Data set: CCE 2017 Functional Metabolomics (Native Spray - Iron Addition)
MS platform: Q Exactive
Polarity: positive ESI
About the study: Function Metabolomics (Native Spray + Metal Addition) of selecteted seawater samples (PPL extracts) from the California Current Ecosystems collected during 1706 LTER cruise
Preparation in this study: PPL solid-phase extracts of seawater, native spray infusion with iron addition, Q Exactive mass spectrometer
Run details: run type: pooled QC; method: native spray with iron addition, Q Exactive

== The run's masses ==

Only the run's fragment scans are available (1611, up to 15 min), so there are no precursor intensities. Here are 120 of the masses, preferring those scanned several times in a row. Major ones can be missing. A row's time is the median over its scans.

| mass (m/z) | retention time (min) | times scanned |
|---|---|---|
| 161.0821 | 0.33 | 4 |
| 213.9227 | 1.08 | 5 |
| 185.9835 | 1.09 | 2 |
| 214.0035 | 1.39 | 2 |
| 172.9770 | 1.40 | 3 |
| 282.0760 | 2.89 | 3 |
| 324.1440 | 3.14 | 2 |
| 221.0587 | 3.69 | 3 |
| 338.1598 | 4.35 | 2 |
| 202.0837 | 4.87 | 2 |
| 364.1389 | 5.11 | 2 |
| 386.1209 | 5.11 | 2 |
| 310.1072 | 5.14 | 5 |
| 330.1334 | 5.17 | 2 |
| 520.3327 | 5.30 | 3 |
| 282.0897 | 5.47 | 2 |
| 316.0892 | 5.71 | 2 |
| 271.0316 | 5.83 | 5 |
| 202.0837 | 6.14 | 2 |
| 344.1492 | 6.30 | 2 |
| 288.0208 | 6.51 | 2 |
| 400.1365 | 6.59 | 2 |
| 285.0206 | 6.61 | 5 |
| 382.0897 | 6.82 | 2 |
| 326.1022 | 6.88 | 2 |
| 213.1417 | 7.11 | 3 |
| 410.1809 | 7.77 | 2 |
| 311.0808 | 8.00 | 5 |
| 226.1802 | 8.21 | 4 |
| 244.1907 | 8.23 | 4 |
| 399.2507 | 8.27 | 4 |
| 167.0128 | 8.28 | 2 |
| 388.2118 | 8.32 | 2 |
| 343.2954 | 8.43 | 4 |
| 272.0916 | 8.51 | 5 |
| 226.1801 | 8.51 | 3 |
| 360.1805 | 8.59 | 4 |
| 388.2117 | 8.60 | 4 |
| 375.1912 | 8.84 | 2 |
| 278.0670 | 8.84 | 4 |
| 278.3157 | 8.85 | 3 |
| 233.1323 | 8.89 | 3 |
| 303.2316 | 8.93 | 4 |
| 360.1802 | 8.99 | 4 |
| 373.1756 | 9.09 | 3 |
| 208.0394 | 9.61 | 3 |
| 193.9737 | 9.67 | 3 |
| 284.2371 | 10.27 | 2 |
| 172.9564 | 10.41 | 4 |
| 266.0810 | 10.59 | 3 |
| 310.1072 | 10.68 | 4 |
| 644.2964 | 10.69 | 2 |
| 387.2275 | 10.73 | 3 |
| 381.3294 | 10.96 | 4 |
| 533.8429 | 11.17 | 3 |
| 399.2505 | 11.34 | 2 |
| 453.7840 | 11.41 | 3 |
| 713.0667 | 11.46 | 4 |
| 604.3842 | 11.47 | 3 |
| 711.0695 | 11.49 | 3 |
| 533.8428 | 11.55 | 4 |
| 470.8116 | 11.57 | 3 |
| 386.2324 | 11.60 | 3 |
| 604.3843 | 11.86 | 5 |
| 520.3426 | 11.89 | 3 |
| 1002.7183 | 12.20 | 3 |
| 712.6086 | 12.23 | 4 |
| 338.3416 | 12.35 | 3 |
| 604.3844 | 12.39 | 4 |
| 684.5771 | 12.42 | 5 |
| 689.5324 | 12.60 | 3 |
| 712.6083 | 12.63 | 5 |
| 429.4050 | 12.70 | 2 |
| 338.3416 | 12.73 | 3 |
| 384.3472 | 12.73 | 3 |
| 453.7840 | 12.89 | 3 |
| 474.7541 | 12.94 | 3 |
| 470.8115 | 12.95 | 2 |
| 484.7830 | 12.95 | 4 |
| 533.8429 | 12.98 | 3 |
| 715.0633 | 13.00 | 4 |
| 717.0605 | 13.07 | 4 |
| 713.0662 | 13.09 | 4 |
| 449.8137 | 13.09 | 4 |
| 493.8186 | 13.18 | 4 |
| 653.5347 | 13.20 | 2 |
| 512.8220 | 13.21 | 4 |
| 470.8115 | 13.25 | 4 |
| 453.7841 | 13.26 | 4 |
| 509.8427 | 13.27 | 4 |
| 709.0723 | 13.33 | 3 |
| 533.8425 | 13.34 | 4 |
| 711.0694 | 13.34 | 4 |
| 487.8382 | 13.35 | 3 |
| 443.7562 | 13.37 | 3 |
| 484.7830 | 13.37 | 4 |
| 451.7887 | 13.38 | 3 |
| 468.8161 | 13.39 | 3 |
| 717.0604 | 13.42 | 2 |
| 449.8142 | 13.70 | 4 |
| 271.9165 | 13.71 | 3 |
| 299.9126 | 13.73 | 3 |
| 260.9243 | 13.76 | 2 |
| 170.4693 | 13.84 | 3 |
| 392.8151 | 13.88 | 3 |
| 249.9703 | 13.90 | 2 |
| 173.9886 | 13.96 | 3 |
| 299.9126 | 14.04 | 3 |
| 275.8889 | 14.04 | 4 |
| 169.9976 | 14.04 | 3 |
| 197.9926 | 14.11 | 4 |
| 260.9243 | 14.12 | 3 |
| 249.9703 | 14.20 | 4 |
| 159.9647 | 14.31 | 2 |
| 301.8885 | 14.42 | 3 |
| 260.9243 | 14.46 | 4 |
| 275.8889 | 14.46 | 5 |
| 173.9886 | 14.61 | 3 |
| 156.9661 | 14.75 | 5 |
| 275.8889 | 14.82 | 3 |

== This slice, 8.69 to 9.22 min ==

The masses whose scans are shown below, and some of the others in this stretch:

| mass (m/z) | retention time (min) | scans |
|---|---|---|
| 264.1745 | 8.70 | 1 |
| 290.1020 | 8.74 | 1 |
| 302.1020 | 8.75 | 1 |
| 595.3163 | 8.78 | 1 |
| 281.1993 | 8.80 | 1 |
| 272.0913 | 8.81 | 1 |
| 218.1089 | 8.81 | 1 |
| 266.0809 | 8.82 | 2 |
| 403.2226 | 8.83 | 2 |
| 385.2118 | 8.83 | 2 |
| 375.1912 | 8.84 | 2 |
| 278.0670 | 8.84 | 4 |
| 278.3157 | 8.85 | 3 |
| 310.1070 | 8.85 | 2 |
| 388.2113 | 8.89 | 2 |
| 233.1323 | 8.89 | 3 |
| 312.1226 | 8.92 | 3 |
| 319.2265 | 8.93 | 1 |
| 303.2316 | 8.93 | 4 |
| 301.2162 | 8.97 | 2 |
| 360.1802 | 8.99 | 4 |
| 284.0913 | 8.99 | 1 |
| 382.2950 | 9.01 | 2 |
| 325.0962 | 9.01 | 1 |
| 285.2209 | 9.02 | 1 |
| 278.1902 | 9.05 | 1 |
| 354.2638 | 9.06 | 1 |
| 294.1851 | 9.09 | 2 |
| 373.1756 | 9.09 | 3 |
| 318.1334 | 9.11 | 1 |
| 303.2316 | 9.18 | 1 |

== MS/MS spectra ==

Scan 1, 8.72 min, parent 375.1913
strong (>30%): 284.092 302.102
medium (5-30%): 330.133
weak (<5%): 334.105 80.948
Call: Precursor loses C2H7N to 330.133. Best ion formula, uncertain: C20H27N2O5+. Some main peaks are unassigned, so the spectrum may be mixed.

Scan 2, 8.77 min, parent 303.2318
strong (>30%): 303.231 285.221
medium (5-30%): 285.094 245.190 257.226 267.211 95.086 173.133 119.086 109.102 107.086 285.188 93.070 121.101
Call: Ion formula C20H31O2+; adduct and structure open. Confidence 1.00.
Candidates for C20H30O2 [M+H]+, with the chance of each: Mibolerone, CC1CC2=CC(=O)CCC2C2CCC3(C)C(CCC3(C)O)C12 15%; something else 85%

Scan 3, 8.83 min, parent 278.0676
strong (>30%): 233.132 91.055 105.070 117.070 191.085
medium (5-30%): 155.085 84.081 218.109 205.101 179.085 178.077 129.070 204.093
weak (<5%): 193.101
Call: No formula scored well. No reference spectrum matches.

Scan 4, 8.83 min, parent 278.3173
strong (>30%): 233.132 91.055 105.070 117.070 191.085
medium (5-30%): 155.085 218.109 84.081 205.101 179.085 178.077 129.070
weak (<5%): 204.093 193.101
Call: No formula scored well. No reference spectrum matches.

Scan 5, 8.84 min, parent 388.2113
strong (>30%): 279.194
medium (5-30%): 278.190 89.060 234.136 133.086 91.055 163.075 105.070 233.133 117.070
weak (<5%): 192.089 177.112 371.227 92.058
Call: Best ion formula, uncertain: C22H30NO5+. This scan alone may not settle the call.

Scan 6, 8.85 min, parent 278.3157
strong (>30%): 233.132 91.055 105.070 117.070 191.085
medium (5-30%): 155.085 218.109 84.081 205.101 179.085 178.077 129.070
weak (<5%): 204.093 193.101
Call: No formula scored well. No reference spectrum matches.

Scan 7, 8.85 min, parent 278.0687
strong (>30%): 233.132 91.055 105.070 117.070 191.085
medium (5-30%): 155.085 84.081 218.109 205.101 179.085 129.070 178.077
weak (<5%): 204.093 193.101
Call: No formula scored well. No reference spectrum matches.

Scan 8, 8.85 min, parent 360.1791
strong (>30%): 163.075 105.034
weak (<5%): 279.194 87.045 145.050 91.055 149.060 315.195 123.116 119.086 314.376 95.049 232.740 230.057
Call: [M+NH4]+ of C20H22O5; best candidate, uncertain: Di(propylene glycol) dibenzoate, CC(COCC(C)OC(=O)c1ccccc1)OC(=O)c1ccccc1. Confidence 0.50. Class: Benzene and substituted derivatives.
Candidates for C20H22O5 [M+NH4]+, with the chance of each: Di(propylene glycol) dibenzoate, CC(COCC(C)OC(=O)c1ccccc1)OC(=O)c1ccccc1 50%; 2-(2-benzoyloxypropoxy)propyl benzoate, CC(COC(=O)c1ccccc1)OCC(C)OC(=O)c1ccccc1 20%; 2-(1-benzoyloxypropan-2-yloxy)propyl benzoate, CC(COC(=O)c1ccccc1)OC(C)COC(=O)c1ccccc1 11%; 3-(3-benzoyloxypropoxy)propyl benzoate, O=C(OCCCOCCCOC(=O)c1ccccc1)c1ccccc1 5%; something else 14%

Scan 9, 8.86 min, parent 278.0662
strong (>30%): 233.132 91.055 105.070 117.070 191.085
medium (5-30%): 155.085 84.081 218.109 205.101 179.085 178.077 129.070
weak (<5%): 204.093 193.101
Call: No formula scored well. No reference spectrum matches.

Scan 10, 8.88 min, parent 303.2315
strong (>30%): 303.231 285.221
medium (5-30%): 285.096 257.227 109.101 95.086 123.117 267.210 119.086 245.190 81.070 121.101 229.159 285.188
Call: Ion formula C20H31O2+; adduct and structure open. Confidence 1.00.

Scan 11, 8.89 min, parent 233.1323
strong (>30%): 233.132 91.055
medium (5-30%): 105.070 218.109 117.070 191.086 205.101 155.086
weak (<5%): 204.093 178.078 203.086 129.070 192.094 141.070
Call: Ion formula C18H17+; adduct and structure open. Confidence 1.00.

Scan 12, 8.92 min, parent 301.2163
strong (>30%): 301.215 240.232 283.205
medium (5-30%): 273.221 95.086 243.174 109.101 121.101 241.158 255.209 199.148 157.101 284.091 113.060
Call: Precursor loses H2O to 283.205, CO to 273.221. Ion formula C20H29O2+; adduct and structure open. Confidence 1.00.

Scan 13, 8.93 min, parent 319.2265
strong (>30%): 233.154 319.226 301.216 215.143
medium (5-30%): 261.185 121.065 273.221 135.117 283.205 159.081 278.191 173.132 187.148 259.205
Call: Ion formula C20H31O3+; adduct and structure open. Confidence 1.00.

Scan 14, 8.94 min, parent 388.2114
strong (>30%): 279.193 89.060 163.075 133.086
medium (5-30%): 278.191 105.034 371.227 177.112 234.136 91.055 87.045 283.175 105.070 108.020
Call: Best ion formula, uncertain: C22H30NO5+. This spectrum alone may not be enough to confirm it. Confidence 0.56.

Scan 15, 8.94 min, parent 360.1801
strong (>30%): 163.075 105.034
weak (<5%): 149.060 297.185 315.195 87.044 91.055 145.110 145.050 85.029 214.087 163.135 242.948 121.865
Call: Best ion formula, uncertain: C20H26NO5+. Confidence 0.63.

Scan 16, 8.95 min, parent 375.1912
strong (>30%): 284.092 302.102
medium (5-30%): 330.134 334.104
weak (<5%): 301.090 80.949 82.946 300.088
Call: Precursor loses C2H7N to 330.134. Best ion formula, uncertain: C20H27N2O5+. Some main peaks are unassigned, so the spectrum may be mixed.

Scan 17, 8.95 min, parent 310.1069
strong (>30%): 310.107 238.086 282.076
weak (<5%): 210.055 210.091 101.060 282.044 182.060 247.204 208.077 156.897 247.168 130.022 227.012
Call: Precursor loses C2H4 to 282.076. Best ion formula, uncertain: C18H16NO4+. Confidence 0.58.

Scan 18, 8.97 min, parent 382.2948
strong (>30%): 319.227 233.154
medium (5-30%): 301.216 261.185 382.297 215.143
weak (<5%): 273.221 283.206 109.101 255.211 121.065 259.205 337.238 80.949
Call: C22H40NO4+; most likely C22H36O4 as [M+NH4]+. No structure assigned. Confidence 0.96.

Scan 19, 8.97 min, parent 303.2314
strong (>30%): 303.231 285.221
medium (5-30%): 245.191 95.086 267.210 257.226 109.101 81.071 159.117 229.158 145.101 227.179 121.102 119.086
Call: Ion formula C20H31O2+; adduct and structure open. Confidence 1.00.
Candidates, with the chance of each: Mibolerone, CC1CC2=CC(=O)CCC2C2CCC3(C)C(CCC3(C)O)C12 as [M+H]+ 19%; CC1C(=O)C23CC(O)C4C(C)(C)CCCC4(C)C2C(O)CC1C3 as [M+H-H2O]+ 4%; CC1(C)CCC(O)C2(C)C1CCC13CC4CC(OC4(CO)C1)C32 as [M+H-H2O]+ 3%; something else 74%

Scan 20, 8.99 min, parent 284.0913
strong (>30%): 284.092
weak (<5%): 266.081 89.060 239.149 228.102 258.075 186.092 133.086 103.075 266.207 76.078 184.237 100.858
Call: Precursor loses H2O to 266.081. Best ion formula, uncertain: C16H14NO4+. Another ion of the same compound would help confirm this.

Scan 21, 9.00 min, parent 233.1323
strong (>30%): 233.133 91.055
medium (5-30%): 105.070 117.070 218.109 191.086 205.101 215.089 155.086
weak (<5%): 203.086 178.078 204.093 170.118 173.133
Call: Ion formula C18H17+; adduct and structure open. Possibly formed in the source. Confidence 1.00.

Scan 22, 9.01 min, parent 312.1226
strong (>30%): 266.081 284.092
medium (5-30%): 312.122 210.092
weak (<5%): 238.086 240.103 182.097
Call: Ion formula C18H18NO4+; adduct and structure open. Confidence 1.00.

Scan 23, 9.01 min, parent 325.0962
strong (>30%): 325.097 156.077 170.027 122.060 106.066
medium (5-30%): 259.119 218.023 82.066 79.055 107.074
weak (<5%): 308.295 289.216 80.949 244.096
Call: C13H17N4O4S+; most likely C13H16N4O4S as [M+H]+. No structure assigned. Confidence 0.99. Class: Benzene and substituted derivatives.
Candidates for C13H16N4O4S [M+H]+, with the chance of each: CNc1ccc(S(=O)(=O)Nc2cc(OC)nc(OC)n2)cc1 (in silico) 15%; something else 85%

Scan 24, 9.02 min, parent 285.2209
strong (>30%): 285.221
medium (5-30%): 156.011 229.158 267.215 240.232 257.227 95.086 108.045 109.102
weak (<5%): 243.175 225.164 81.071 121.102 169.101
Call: Precursor loses CO to 257.227, C3H6 to 243.175, C4H8 to 229.158. Ion formula C20H29O+; adduct and structure open. Confidence 0.98.

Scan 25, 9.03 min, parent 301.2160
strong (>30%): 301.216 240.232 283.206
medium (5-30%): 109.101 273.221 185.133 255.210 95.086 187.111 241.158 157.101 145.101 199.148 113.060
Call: Precursor loses H2O to 283.206, CO to 273.221. Ion formula C20H29O2+; adduct and structure open. Confidence 1.00.

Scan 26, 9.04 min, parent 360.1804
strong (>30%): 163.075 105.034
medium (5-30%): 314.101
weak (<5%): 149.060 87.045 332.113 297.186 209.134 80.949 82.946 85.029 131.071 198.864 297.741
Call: [M+NH4]+ of C20H22O5; best candidate, uncertain: Di(propylene glycol) dibenzoate, CC(COCC(C)OC(=O)c1ccccc1)OC(=O)c1ccccc1. Confidence 0.61. Class: Benzene and substituted derivatives.
Candidates for C20H22O5 [M+NH4]+, with the chance of each: Di(propylene glycol) dibenzoate, CC(COCC(C)OC(=O)c1ccccc1)OC(=O)c1ccccc1 61%; 2-(2-benzoyloxypropoxy)propyl benzoate, CC(COC(=O)c1ccccc1)OCC(C)OC(=O)c1ccccc1 14%; 2-(1-benzoyloxypropan-2-yloxy)propyl benzoate, CC(COC(=O)c1ccccc1)OC(C)COC(=O)c1ccccc1 6%; 3-(3-benzoyloxypropoxy)propyl benzoate, O=C(OCCCOCCCOC(=O)c1ccccc1)c1ccccc1 4%; something else 15%

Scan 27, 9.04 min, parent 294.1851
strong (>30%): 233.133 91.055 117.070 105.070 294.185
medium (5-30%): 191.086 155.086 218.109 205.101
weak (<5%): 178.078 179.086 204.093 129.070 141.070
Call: Ion formula C20H24NO+; adduct and structure open. Confidence 1.00. Class: Dibenzocycloheptenes.

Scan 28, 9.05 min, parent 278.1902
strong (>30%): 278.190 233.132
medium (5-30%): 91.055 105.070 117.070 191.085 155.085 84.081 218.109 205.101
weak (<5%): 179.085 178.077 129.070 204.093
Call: C20H23N, seen as [M+H]+. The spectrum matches Amitriptyline, C(CCN(C)C)=C1c2ccccc2CCc2ccccc21 (MSI level 2). A positional isomer or stereoisomer could give the same spectrum. (Benzenoids > Dibenzocycloheptenes)

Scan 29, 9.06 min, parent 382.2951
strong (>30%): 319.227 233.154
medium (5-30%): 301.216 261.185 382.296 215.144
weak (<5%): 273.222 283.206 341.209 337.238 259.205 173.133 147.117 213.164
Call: C22H40NO4+; most likely C22H36O4 as [M+NH4]+. No structure assigned. Confidence 0.96.

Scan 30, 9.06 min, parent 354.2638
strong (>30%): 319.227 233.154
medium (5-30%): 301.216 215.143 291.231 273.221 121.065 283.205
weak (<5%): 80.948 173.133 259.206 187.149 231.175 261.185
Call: Precursor loses H2O + NH3 to 319.227. C20H36NO4+; most likely C20H32O4 as [M+NH4]+. No structure assigned. Confidence 0.78.

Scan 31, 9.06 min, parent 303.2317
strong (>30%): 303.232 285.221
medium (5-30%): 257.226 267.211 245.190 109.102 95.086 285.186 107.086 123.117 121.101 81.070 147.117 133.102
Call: Ion formula C20H31O2+; adduct and structure open. Confidence 1.00.
Candidates for C20H30O2 [M+H]+, with the chance of each: Mibolerone, CC1CC2=CC(=O)CCC2C2CCC3(C)C(CCC3(C)O)C12 15%; something else 85%

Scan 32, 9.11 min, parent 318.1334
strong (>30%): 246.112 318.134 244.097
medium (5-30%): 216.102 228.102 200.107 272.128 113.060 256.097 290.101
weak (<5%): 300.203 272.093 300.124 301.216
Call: C17H20NO5+; most likely C17H19NO5 as [M+H]+. No structure assigned. Confidence 0.93.

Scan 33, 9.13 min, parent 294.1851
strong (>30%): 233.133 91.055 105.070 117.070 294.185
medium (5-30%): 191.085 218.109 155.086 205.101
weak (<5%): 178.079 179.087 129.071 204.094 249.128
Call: Ion formula C20H24NO+; adduct and structure open. Confidence 1.00. Class: Dibenzocycloheptenes.

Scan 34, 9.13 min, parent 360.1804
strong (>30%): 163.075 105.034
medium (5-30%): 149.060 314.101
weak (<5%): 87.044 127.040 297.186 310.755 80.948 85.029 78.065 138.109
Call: Ion formula C20H26NO5+; adduct and structure open. Confidence 0.97. Class: Benzene and substituted derivatives.

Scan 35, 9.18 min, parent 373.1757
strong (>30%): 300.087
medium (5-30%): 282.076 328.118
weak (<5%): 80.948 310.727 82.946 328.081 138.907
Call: Precursor loses C2H7N to 328.118. Ranked ion formulas (unconfirmed): C20H25N2O5+ 0.78. The first would be C20H24N2O5 as [M+H]+. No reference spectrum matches.

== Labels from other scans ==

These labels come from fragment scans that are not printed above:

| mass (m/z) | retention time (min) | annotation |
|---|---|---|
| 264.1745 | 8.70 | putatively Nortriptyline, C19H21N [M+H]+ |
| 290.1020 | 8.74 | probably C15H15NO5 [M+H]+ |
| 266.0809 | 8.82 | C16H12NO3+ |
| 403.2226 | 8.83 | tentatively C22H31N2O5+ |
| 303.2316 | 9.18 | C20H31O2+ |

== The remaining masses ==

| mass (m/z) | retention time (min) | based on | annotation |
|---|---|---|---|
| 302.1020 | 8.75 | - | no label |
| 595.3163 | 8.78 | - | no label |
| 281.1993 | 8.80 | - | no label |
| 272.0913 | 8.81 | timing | probably [M+H-H2O]+ of the molecule that gives 290.1020 (C15H15NO5) |
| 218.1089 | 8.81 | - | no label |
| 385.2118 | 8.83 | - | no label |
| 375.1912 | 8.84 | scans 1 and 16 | tentatively C20H27N2O5+ (the spectrum may be mixed) |
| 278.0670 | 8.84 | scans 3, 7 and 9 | no label |
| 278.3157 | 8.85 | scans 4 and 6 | no label |
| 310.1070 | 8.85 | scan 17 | tentatively C18H16NO4+ |
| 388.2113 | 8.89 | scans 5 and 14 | tentatively C22H30NO5+ |
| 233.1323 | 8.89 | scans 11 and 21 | C18H17+ |
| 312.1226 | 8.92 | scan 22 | C18H18NO4+ |
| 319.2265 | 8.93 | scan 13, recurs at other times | C20H31O3+ (perhaps background, or a peak's tail) |
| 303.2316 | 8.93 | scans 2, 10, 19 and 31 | C20H31O2+ |
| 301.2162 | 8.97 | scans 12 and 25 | C20H29O2+ |
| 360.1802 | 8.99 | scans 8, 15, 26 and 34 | tentatively Di(propylene glycol) dibenzoate, C20H22O5 [M+NH4]+, usually a lab contaminant |
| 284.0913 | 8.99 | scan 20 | tentatively C16H14NO4+ |
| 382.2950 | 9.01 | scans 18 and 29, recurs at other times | probably C22H36O4 [M+NH4]+ (perhaps background, or a peak's tail) |
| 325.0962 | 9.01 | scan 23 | probably C13H16N4O4S [M+H]+ |
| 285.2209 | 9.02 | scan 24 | C20H29O+ |
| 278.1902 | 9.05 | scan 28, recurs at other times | putatively Amitriptyline, C20H23N [M+H]+ (perhaps background, or a peak's tail) |
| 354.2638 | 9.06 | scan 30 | probably C20H32O4 [M+NH4]+ |
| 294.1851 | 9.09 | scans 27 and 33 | C20H24NO+ |
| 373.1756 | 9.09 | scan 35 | no label |
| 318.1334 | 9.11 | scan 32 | probably C17H19NO5 [M+H]+ |

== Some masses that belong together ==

- At 8.74 min, 2 masses probably come from one molecule, C15H15NO5: 290.1020 [M+H]+ and 272.0913 [M+H-H2O]+.